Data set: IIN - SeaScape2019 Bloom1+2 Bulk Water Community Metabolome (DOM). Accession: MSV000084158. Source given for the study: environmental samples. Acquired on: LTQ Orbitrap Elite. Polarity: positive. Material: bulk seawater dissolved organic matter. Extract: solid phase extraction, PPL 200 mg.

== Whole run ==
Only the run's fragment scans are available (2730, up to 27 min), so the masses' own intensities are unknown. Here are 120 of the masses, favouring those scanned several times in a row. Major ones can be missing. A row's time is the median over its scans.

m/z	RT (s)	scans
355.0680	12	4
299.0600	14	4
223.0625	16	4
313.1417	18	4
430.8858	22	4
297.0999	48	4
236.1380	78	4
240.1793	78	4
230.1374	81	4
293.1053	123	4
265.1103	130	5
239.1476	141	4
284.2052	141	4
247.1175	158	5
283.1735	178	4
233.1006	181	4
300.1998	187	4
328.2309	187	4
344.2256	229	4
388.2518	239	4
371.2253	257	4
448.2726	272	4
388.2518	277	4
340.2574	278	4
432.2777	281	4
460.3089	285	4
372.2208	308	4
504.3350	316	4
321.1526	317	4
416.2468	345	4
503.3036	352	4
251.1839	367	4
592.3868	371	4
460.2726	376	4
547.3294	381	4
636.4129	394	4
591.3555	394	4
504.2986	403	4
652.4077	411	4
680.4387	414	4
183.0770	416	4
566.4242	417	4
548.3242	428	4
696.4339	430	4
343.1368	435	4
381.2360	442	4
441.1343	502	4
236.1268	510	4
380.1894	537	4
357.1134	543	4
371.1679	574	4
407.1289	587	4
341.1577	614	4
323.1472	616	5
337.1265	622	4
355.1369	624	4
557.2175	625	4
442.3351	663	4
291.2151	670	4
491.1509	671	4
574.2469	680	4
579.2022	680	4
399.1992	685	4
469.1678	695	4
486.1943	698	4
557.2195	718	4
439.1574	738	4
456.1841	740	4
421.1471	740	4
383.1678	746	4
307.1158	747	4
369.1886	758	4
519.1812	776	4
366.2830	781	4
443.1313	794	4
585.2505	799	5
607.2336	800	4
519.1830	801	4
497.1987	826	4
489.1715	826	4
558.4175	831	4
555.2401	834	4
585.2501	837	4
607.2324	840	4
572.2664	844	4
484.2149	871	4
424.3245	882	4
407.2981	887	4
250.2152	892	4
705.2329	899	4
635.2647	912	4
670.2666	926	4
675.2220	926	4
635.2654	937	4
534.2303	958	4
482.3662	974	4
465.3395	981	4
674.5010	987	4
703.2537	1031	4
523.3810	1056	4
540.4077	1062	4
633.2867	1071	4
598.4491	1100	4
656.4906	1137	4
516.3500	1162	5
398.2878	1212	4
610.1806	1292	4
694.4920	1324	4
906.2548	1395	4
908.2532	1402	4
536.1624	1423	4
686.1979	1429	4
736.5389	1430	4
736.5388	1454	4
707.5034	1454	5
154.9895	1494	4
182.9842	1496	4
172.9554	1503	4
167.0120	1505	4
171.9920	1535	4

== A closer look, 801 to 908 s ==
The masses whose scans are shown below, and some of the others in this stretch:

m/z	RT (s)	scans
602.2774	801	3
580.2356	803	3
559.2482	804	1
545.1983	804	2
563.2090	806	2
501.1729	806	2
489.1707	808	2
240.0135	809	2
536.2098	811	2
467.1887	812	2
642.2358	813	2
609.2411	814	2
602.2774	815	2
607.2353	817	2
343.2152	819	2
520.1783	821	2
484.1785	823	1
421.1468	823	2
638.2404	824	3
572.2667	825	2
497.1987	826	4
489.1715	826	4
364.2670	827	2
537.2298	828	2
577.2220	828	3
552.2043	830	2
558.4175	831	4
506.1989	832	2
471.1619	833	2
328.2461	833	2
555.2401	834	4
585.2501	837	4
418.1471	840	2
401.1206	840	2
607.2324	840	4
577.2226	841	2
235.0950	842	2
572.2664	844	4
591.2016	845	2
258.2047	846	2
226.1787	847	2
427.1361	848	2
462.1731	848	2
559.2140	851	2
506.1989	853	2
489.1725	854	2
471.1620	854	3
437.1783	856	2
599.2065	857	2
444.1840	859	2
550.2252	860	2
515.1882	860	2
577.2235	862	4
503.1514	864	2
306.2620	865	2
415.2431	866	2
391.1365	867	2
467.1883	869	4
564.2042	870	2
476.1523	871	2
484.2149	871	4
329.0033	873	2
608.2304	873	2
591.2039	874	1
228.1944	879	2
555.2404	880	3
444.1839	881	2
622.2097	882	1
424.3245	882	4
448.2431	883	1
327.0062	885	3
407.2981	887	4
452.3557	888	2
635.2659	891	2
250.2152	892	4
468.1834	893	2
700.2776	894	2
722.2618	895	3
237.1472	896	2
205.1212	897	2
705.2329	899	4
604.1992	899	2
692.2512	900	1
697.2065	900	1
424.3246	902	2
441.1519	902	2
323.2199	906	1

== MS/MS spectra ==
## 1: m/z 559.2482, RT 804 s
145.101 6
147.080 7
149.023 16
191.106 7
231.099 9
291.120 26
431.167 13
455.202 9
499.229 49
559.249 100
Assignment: Ion formula C28H40NaO10+; adduct and structure open.
Fragment ions:
145.101: C11H13+
147.080: C10H11O+
149.023: C8H5O3+
191.106: C12H15O2+
231.099: C12H16NaO3+
291.120: C14H20NaO5+
431.167: C21H28NaO8+ (C7H12O2 lost)
455.202: C24H32NaO7+ (C4H8O3 lost)
499.229: C26H36NaO8+ (C2H4O2 lost)
559.249: C28H40NaO10+ (precursor)

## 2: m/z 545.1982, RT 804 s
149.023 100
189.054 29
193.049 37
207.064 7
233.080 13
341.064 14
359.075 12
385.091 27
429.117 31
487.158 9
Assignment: Ion formula C28H33O11+; adduct and structure open.
Fragment ions:
149.023: C8H5O3+
189.054: C11H9O3+
193.049: C10H9O4+
207.064: C11H11O4+
233.080: C13H13O4+
341.064: C18H13O7+
359.075: C18H15O8+ (C10H18O3 lost)
385.091: C20H17O8+ (C8H16O3 lost)
429.117: C22H21O9+ (C6H12O2 lost)
487.158: C25H27O10+ (C3H6O lost)

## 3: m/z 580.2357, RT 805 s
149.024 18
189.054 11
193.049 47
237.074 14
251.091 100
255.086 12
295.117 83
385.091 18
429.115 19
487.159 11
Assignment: Ion C28H38NO12+, likely [M+NH4]+ of C28H34O12; structure open.
Fragment ions:
149.024: C8H5O3+
189.054: C11H9O3+
193.049: C10H9O4+
237.074: C12H13O5+
251.091: C13H15O5+
255.086: C12H15O6+
295.117: C15H19O6+
487.159: C25H27O10+

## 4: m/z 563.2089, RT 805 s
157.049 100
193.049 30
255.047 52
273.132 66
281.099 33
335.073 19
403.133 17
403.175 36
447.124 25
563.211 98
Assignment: Ion formula C28H35O12+; adduct and structure open. This ion alone may not settle the call.
Fragment ions:
157.049: C7H9O4+
193.049: C10H9O4+
273.132: C13H21O6+
403.175: C22H27O7+ (C6H8O5 lost)
563.211: C28H35O12+ (precursor)

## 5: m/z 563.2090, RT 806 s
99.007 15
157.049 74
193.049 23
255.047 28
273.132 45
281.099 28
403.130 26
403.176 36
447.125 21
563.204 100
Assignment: By mass alone: 157.049 C7H9O4+, 99.007 C4H3O3+.

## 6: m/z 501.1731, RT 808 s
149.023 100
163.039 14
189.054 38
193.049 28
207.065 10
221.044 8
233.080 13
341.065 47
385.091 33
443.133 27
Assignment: Ion C26H29O10+, likely [M+H]+ of C26H28O10; structure open.
Fragment ions:
149.023: C8H5O3+
163.039: C9H7O3+
189.054: C11H9O3+
193.049: C10H9O4+
207.065: C11H11O4+
221.044: C11H9O5+
233.080: C13H13O4+
341.065: C18H13O7+ (C8H16O3 lost)
385.091: C20H17O8+ (C6H12O2 lost)
443.133: C23H23O9+ (C3H6O lost)

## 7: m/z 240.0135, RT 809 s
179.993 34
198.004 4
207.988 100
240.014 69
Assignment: Likely methyl 2-(1,3-benzothiazol-2-ylsulfanyl)acetate, COC(=O)CSc1nc2ccccc2s1 (C10H9NO2S2, [M+H]+). Class: Benzothiazoles.
Structure candidates for C10H9NO2S2 [M+H]+, most likely first:
methyl 2-(1,3-benzothiazol-2-ylsulfanyl)acetate, COC(=O)CSc1nc2ccccc2s1 0.80
something else 0.20
Fragment ions:
179.993: C8H6NS2+ (C2H4O2 lost)
198.004: C8H8NOS2+ (C2H2O lost)
207.988: C9H6NOS2+ (CH4O lost)
240.014: C10H10NO2S2+ (precursor)

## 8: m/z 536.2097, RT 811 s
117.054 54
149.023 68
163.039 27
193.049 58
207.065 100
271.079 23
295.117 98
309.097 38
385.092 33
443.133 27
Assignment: Ion C26H34NO11+, likely [M+NH4]+ of C26H30O11; structure open.
Fragment ions:
117.054: C5H9O3+
149.023: C8H5O3+
163.039: C9H7O3+
193.049: C10H9O4+
207.065: C11H11O4+
295.117: C15H19O6+
443.133: C23H23O9+

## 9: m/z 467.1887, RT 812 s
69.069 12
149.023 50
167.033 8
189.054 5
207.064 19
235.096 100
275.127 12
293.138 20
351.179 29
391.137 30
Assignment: Ion C23H31O10+, likely [M+H]+ of C23H30O10; structure open.
Fragment ions:
69.069: C5H9+
149.023: C8H5O3+
167.033: C8H7O4+
189.054: C11H9O3+
207.064: C11H11O4+
235.096: C13H15O4+
275.127: C16H19O4+ (C7H12O6 lost)
293.138: C16H21O5+ (C7H10O5 lost)
351.179: C19H27O6+ (C4H4O4 lost)
391.137: C20H23O8+ (C3H8O2 lost)

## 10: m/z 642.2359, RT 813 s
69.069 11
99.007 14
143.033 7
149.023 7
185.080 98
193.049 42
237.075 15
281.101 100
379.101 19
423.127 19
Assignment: Ion C29H40NO15+, likely [M+NH4]+ of C29H36O15; structure open. Class: Carboxylic acids and derivatives.
Fragment ions:
69.069: C5H9+
99.007: C4H3O3+
143.033: C6H7O4+
149.023: C8H5O3+
185.080: C9H13O4+
193.049: C10H9O4+
237.075: C12H13O5+
281.101: C14H17O6+
379.101: C18H19O9+
423.127: C20H23O10+

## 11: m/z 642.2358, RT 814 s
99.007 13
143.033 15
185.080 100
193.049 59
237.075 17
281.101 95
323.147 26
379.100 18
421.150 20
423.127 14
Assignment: Ion C29H40NO15+, likely [M+NH4]+ of C29H36O15; structure open. Class: Carboxylic acids and derivatives.
Fragment ions:
99.007: C4H3O3+
143.033: C6H7O4+
185.080: C9H13O4+
193.049: C10H9O4+
237.075: C12H13O5+
281.101: C14H17O6+
323.147: C17H23O6+
379.100: C18H19O9+
423.127: C20H23O10+

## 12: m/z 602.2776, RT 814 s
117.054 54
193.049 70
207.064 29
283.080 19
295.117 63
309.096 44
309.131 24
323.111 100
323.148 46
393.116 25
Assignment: Ion C28H44NO13+, likely [M+NH4]+ of C28H40O13; structure open.
Fragment ions:
117.054: C5H9O3+
193.049: C10H9O4+
207.064: C11H11O4+
283.080: C13H15O7+
295.117: C15H19O6+
309.096: C15H17O7+
309.131: C16H21O6+
323.111: C16H19O7+
323.148: C17H23O6+

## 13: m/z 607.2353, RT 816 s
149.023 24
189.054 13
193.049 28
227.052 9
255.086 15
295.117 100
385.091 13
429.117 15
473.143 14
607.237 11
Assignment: Ion formula probably C30H39O13+. This ion alone may not settle the call.
Fragment ions:
149.023: C8H5O3+
189.054: C11H9O3+
193.049: C10H9O4+
255.086: C12H15O6+
295.117: C15H19O6+
385.091: C20H17O8+
429.117: C22H21O9+ (C8H18O4 lost)
473.143: C24H25O10+ (C6H14O3 lost)
607.237: C30H39O13+ (precursor)

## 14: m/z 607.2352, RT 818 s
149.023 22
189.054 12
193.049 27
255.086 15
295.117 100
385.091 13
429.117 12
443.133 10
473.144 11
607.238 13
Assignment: Ion formula probably C30H39O13+. This ion alone may not settle the call.
Fragment ions:
149.023: C8H5O3+
189.054: C11H9O3+
193.049: C10H9O4+
255.086: C12H15O6+
295.117: C15H19O6+
385.091: C20H17O8+
429.117: C22H21O9+ (C8H18O4 lost)
443.133: C23H23O9+ (C7H16O4 lost)
473.144: C24H25O10+ (C6H14O3 lost)
607.238: C30H39O13+ (precursor)

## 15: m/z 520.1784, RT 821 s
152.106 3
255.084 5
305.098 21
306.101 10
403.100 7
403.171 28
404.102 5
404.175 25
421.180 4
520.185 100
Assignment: By mass alone: 152.106 C9H14NO+.

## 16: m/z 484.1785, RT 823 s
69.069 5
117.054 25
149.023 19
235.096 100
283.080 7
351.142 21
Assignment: Ion formula probably C22H30NO11+.
Fragment ions:
69.069: C5H9+
117.054: C5H9O3+
149.023: C8H5O3+
235.096: C13H15O4+
283.080: C13H15O7+
351.142: C18H23O7+ (C4H7NO4 lost)

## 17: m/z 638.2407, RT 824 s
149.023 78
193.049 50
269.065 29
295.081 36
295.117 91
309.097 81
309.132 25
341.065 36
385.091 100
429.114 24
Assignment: Ion C30H40NO14+, likely [M+NH4]+ of C30H36O14; structure open.
Fragment ions:
149.023: C8H5O3+
193.049: C10H9O4+
269.065: C12H13O7+
295.117: C15H19O6+
309.097: C15H17O7+
309.132: C16H21O6+
341.065: C18H13O7+
385.091: C20H17O8+

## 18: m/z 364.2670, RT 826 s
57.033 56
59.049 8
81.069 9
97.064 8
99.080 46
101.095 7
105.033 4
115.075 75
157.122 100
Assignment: Ion C18H38NO6+, likely [M+NH4]+ of C18H34O6; structure open.
Fragment ions:
57.033: C3H5O+
59.049: C3H7O+
81.069: C6H9+
97.064: C6H9O+
99.080: C6H11O+
101.095: C6H13O+
105.033: C7H5O+
115.075: C6H11O2+
157.122: C9H17O2+

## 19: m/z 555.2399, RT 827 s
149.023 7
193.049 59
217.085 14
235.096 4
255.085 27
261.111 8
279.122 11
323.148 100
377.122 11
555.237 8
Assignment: Ion formula probably C27H39O12+.
Fragment ions:
149.023: C8H5O3+
193.049: C10H9O4+
217.085: C13H13O3+
235.096: C13H15O4+
255.085: C12H15O6+
261.111: C15H17O4+
279.122: C15H19O5+
323.148: C17H23O6+
377.122: C19H21O8+ (C8H18O4 lost)
555.237: C27H39O12+ (precursor)

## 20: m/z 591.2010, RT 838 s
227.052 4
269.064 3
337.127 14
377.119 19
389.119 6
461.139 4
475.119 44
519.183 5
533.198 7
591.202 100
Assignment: Ion C27H36NaO13+, likely [M+Na]+ of C27H36O13; structure open.
Fragment ions:
227.052: C8H12NaO6+
269.064: C12H13O7+
337.127: C17H21O7+
377.119: C17H22NaO8+
389.119: C18H22NaO8+
461.139: C21H26NaO10+ (C6H10O3 lost)
475.119: C21H24NaO11+ (C6H12O2 lost)
533.198: C25H34NaO11+ (C2H2O2 lost)
591.202: C27H36NaO13+ (precursor)

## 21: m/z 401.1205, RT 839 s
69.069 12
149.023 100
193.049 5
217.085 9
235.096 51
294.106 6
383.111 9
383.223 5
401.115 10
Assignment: Ion C21H21O8+, likely [M+H]+ of C21H20O8; structure open.
Structure candidates for C21H20O8 [M+H]+, most likely first:
CC(C)(COC(=O)c1ccc(C(=O)O)cc1)COC(=O)c1ccc(C(=O)O)cc1 0.19
CC(C)(COC(=O)c1ccccc1C(=O)O)COC(=O)c1ccccc1C(=O)O 0.12
CC(C)(COC(=O)c1cccc(C(=O)O)c1)COC(=O)c1cccc(C(=O)O)c1 0.09
4-[5-(4-carboxybenzoyl)oxypentoxycarbonyl]benzoic acid, O=C(O)c1ccc(C(=O)OCCCCCOC(=O)c2ccc(C(=O)O)cc2)cc1 0.05
something else 0.55
Fragment ions:
69.069: C5H9+
149.023: C8H5O3+
193.049: C10H9O4+
217.085: C13H13O3+ (C8H8O5 lost)
235.096: C13H15O4+ (C8H6O4 lost)
383.111: C21H19O7+ (H2O lost)

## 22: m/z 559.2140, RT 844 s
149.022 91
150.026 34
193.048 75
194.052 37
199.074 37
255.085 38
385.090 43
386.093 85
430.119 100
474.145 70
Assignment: By mass alone: 149.022 C8H5O3+. Possible markers: 149.022 (phthalate).

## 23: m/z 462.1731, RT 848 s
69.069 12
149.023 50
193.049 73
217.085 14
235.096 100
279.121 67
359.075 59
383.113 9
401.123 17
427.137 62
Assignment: Ion C23H28NO9+, likely [M+NH4]+ of C23H24O9; structure open.
Fragment ions:
69.069: C5H9+
149.023: C8H5O3+
193.049: C10H9O4+
217.085: C13H13O3+
235.096: C13H15O4+
279.121: C15H19O5+ (C8H9NO4 lost)
359.075: C18H15O8+ (C5H13NO lost)
401.123: C21H21O8+ (C2H7NO lost)
427.137: C23H23O8+ (H2O + NH3 lost)

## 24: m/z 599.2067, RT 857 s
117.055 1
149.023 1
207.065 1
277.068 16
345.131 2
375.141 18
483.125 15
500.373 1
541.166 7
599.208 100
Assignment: Ion C29H36NaO12+, likely [M+Na]+ of C29H36O12; structure open.
Fragment ions:
117.055: C5H9O3+
149.023: C8H5O3+
277.068: C12H14NaO6+
345.131: C19H21O6+
375.141: C18H24NaO7+
483.125: C23H24NaO10+ (C6H12O2 lost)
541.166: C26H30NaO11+ (C3H6O lost)
599.208: C29H36NaO12+ (precursor)

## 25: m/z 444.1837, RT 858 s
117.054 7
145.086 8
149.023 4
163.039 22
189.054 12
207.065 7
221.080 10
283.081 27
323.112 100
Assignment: Ion C20H30NO10+, likely [M+NH4]+ of C20H26O10; structure open. Class: Benzene and substituted derivatives.
Fragment ions:
117.054: C5H9O3+
145.086: C7H13O3+
149.023: C8H5O3+
163.039: C9H7O3+
189.054: C11H9O3+
207.065: C11H11O4+
221.080: C12H13O4+
283.081: C13H15O7+ (C7H15NO3 lost)
323.112: C16H19O7+ (C4H11NO3 lost)

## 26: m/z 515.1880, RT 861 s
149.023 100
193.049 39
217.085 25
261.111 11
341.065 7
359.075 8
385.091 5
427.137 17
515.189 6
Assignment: Ion formula probably C27H31O10+.
Fragment ions:
149.023: C8H5O3+
193.049: C10H9O4+
217.085: C13H13O3+
261.111: C15H17O4+
341.065: C18H13O7+ (C9H18O3 lost)
359.075: C18H15O8+ (C9H16O2 lost)
385.091: C20H17O8+ (C7H14O2 lost)
427.137: C23H23O8+ (C4H8O2 lost)
515.189: C27H31O10+ (precursor)

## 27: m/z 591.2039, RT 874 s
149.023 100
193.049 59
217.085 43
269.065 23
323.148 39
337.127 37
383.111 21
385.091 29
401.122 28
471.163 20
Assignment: Ion formula C29H35O13+; adduct and structure open.
Fragment ions:
149.023: C8H5O3+
193.049: C10H9O4+
217.085: C13H13O3+
269.065: C12H13O7+
323.148: C17H23O6+
337.127: C17H21O7+
383.111: C21H19O7+
385.091: C20H17O8+
401.122: C21H21O8+ (C8H14O5 lost)
471.163: C25H27O9+ (C4H8O4 lost)

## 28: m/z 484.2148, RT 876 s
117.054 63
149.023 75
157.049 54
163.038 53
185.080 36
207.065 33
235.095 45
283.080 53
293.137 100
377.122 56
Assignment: Ion C23H34NO10+, likely [M+NH4]+ of C23H30O10; structure open.
Fragment ions:
117.054: C5H9O3+
149.023: C8H5O3+
157.049: C7H9O4+
163.038: C9H7O3+
185.080: C9H13O4+
207.065: C11H11O4+
235.095: C13H15O4+
283.080: C13H15O7+
293.137: C16H21O5+ (C7H13NO5 lost)

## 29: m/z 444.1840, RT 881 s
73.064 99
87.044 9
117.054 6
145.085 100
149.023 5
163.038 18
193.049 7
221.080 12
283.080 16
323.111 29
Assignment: Ion C20H30NO10+, likely [M+NH4]+ of C20H26O10; structure open.
Fragment ions:
73.064: C4H9O+
87.044: C4H7O2+
117.054: C5H9O3+
145.085: C7H13O3+
149.023: C8H5O3+
163.038: C9H7O3+
193.049: C10H9O4+
221.080: C12H13O4+
283.080: C13H15O7+ (C7H15NO3 lost)
323.111: C16H19O7+ (C4H11NO3 lost)

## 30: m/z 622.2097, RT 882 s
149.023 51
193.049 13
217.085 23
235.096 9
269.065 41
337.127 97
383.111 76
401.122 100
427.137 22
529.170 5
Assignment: Ion formula C29H36NO14+; adduct and structure open.
Fragment ions:
149.023: C8H5O3+
193.049: C10H9O4+
217.085: C13H13O3+
235.096: C13H15O4+
269.065: C12H13O7+
337.127: C17H21O7+
383.111: C21H19O7+
401.122: C21H21O8+
427.137: C23H23O8+ (C6H13NO6 lost)
529.170: C27H29O11+ (C2H7NO3 lost)

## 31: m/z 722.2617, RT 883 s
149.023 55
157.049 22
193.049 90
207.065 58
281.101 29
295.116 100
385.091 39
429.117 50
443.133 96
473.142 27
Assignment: Ion C34H44NO16+, likely [M+NH4]+ of C34H40O16; structure open.
Fragment ions:
149.023: C8H5O3+
157.049: C7H9O4+
193.049: C10H9O4+
207.065: C11H11O4+
281.101: C14H17O6+
295.116: C15H19O6+
385.091: C20H17O8+
429.117: C22H21O9+
443.133: C23H23O9+
473.142: C24H25O10+

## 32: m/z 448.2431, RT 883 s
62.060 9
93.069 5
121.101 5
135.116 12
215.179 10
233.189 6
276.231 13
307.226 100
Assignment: Level 3: LPE 16:3 | C21H38NO7P | [M+H]+.
Fragment ions:
62.060: C2H8NO+
93.069: C7H9+
121.101: C9H13+
135.116: C10H15+
215.179: C16H23+
233.189: C16H25O+
276.231: C18H30NO+ (C3H9O6P lost)
307.226: C19H31O3+ (C2H8NO4P lost)

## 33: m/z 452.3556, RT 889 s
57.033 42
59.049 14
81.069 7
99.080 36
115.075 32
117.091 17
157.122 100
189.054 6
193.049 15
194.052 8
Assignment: Ion C23H50NO7+, likely [M+NH4]+ of C23H46O7; structure open. Class: Organooxygen compounds.
Fragment ions:
57.033: C3H5O+
59.049: C3H7O+
81.069: C6H9+
99.080: C6H11O+
115.075: C6H11O2+
117.091: C6H13O2+
157.122: C9H17O2+

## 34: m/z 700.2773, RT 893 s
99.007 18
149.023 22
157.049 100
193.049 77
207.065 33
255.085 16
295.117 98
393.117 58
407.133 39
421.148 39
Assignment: Ion formula probably C32H46NO16+.
Fragment ions:
99.007: C4H3O3+
149.023: C8H5O3+
157.049: C7H9O4+
193.049: C10H9O4+
207.065: C11H11O4+
255.085: C12H15O6+
295.117: C15H19O6+
393.117: C19H21O9+
407.133: C20H23O9+
421.148: C21H25O9+

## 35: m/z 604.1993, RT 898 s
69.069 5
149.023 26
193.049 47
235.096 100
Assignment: Ion formula probably C29H34NO13+.
Fragment ions:
69.069: C5H9+
149.023: C8H5O3+
193.049: C10H9O4+
235.096: C13H15O4+

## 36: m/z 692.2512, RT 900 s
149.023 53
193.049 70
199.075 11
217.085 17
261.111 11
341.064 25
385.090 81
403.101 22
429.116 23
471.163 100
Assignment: Formula candidates: C33H42NO15+, score 0.63. Assuming C33H42NO15+: assigned ions: 471.163 C25H27O9+, 429.116 C22H21O9+, 403.101 C20H19O9+, 385.090 C20H17O8+, 341.064 C18H13O7+, 261.111 C15H17O4+, 217.085 C13H13O3+, 199.075 C13H11O2+, 193.049 C10H9O4+, 149.023 C8H5O3+.

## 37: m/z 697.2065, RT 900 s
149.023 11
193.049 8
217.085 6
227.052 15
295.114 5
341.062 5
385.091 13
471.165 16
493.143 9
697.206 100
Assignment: Unassigned.

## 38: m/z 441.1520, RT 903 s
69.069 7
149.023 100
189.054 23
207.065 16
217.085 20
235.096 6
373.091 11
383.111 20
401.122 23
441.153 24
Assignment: Tentatively pharacine, O=C1OCCCCOC(=O)c2ccc(cc2)C(=O)OCCCCOC(=O)c2ccc1cc2 or a related isomer (C24H24O8, [M+H]+). Class: Benzene and substituted derivatives.
Fragment ions:
69.069: C5H9+
149.023: C8H5O3+
189.054: C11H9O3+
207.065: C11H11O4+
217.085: C13H13O3+
235.096: C13H15O4+
373.091: C19H17O8+ (C5H8 lost)
383.111: C21H19O7+ (C3H6O lost)
401.122: C21H21O8+ (C3H4 lost)
441.153: C24H25O8+ (precursor)

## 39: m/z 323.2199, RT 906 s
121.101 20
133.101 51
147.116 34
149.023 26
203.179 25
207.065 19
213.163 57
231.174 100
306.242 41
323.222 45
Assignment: Ion formula C19H31O4+; adduct and structure open.
Fragment ions:
121.101: C9H13+
133.101: C10H13+ (C9H18O4 lost)
147.116: C11H15+ (C8H16O4 lost)
149.023: C8H5O3+
203.179: C15H23+ (C4H8O4 lost)
213.163: C16H21+
231.174: C16H23O+ (C3H8O3 lost)
323.222: C19H31O4+ (precursor)

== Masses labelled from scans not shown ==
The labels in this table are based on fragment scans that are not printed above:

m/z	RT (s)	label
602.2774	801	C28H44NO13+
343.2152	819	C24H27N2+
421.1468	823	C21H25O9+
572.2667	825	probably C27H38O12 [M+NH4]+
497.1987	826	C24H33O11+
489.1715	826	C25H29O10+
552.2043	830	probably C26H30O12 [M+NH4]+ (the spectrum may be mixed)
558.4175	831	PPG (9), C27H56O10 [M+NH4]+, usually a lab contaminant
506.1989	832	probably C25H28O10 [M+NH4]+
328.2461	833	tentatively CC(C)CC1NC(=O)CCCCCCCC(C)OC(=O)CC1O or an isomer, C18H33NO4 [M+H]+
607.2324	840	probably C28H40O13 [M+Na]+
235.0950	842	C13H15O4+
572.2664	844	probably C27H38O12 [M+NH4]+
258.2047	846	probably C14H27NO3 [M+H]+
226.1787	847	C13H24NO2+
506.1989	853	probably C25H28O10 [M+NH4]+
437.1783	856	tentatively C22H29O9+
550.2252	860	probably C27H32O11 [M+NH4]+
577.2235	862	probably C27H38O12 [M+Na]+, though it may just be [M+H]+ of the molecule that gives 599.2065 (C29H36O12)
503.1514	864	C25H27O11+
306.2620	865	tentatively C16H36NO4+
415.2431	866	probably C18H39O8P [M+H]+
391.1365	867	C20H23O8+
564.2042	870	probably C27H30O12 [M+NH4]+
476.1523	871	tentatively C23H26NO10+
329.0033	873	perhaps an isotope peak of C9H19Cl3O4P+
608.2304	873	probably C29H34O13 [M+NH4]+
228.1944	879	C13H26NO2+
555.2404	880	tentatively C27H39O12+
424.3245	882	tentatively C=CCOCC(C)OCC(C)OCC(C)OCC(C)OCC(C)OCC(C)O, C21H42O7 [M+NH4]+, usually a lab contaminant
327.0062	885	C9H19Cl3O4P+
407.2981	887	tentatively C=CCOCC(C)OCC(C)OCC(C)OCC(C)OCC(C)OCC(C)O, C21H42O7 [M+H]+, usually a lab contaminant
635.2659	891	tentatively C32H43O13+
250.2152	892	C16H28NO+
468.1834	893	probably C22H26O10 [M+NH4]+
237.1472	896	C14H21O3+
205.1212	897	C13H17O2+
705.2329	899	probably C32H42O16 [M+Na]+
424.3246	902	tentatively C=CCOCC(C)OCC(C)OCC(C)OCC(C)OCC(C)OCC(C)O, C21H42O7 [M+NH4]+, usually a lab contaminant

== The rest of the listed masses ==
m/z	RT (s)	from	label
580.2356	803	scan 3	probably C28H34O12 [M+NH4]+
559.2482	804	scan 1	C28H40NaO10+
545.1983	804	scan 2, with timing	probably [M+H-H2O]+ of the molecule that gives 580.2356 (C28H34O12)
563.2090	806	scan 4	probably C28H35O12+
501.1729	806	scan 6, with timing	probably [M+H-H2O]+ of the molecule that gives 536.2098 (C26H30O11)
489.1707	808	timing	probably [M+Na]+ of the molecule that gives 467.1887 (C23H30O10)
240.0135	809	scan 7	likely methyl 2-(1,3-benzothiazol-2-ylsulfanyl)acetate, C10H9NO2S2 [M+H]+, usually a lab contaminant
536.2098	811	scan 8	probably C26H30O11 [M+NH4]+
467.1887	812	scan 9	probably C23H30O10 [M+H]+
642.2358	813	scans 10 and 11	probably C29H36O15 [M+NH4]+
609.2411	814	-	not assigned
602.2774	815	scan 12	probably C28H40O13 [M+NH4]+
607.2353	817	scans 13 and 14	tentatively C30H39O13+
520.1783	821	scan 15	not assigned
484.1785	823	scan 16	tentatively C22H30NO11+
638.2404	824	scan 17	probably C30H36O14 [M+NH4]+
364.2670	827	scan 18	probably C18H34O6 [M+NH4]+
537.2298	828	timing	probably [M+H-H2O]+ of the molecule that gives 572.2667 (C27H38O12)
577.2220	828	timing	probably [M+Na]+ of the molecule that gives 572.2667 (C27H38O12)
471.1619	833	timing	probably [M+H-H2O]+ of the molecule that gives 506.1989 (C25H28O10)
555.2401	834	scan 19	tentatively C27H39O12+
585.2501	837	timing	probably [M+H]+ of the molecule that gives 607.2324 (C28H40O13)
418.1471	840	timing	probably [M+NH4]+ of the molecule that gives 401.1206 (C21H20O8)
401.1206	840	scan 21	probably C21H20O8 [M+H]+
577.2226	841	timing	probably [M+Na]+ of the molecule that gives 572.2664 (C27H38O12)
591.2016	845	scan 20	probably C27H36O13 [M+Na]+
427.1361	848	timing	probably [M+H-H2O]+ of the molecule that gives 462.1731 (C23H24O9)
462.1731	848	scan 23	probably C23H24O9 [M+NH4]+
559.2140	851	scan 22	not assigned
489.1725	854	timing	probably [M+H]+ of the molecule that gives 506.1989 (C25H28O10)
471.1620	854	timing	probably [M+H-H2O]+ of the molecule that gives 506.1989 (C25H28O10)
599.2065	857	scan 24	probably C29H36O12 [M+Na]+
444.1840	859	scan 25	probably C20H26O10 [M+NH4]+
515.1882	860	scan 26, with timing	probably [M+H-H2O]+ of the molecule that gives 550.2252 (C27H32O11)
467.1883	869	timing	probably [M+H]+ of the molecule that gives 484.2149 (C23H30O10)
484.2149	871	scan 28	probably C23H30O10 [M+NH4]+
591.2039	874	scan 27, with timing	probably [M+H]+ of the molecule that gives 608.2304 (C29H34O13)
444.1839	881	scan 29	probably C20H26O10 [M+NH4]+
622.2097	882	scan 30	C29H36NO14+
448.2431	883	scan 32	LPE 16:3, C21H38NO7P [M+H]+
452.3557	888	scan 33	probably C23H46O7 [M+NH4]+
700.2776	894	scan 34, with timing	probably [M+NH4]+ of the molecule that gives 705.2329 (C32H42O16)
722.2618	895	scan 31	probably C34H40O16 [M+NH4]+
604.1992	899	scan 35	tentatively C29H34NO13+
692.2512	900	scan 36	not assigned
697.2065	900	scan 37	not assigned
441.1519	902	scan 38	tentatively pharacine or an isomer, C24H24O8 [M+H]+, usually a lab contaminant
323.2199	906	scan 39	C19H31O4+

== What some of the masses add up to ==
- At 803 s, 2 masses probably come from one molecule, C28H34O12: 580.2356 [M+NH4]+ and 545.1983 [M+H-H2O]+.
- At 811 s, 2 masses probably come from one molecule, C26H30O11: 536.2098 [M+NH4]+ and 501.1729 [M+H-H2O]+.
- At 812 s, 2 masses probably come from one molecule, C23H30O10: 467.1887 [M+H]+ and 489.1707 [M+Na]+.
- At 825 s, 3 masses probably come from one molecule, C27H38O12: 572.2667 [M+NH4]+, 577.2220 [M+Na]+ and 537.2298 [M+H-H2O]+.
- At 832 s, 2 masses probably come from one molecule, C25H28O10: 506.1989 [M+NH4]+ and 471.1619 [M+H-H2O]+.
- At 840 s, 2 masses probably come from one molecule, C21H20O8: 401.1206 [M+H]+ and 418.1471 [M+NH4]+.
- At 840 s, 2 masses probably come from one molecule, C28H40O13: 607.2324 [M+Na]+ and 585.2501 [M+H]+.
- At 844 s, 2 masses probably come from one molecule, C27H38O12: 572.2664 [M+NH4]+ and 577.2226 [M+Na]+.
- At 848 s, 2 masses probably come from one molecule, C23H24O9: 462.1731 [M+NH4]+ and 427.1361 [M+H-H2O]+.
- At 853 s, 3 masses probably come from one molecule, C25H28O10: 506.1989 [M+NH4]+, 489.1725 [M+H]+ and 471.1620 [M+H-H2O]+.
- At 860 s, 2 masses probably come from one molecule, C27H32O11: 550.2252 [M+NH4]+ and 515.1882 [M+H-H2O]+.
- At 871 s, 2 masses probably come from one molecule, C23H30O10: 484.2149 [M+NH4]+ and 467.1883 [M+H]+.
- At 873 s, 2 masses probably come from one molecule, C29H34O13: 608.2304 [M+NH4]+ and 591.2039 [M+H]+.
- At 899 s, 2 masses probably come from one molecule, C32H42O16: 705.2329 [M+Na]+ and 700.2776 [M+NH4]+.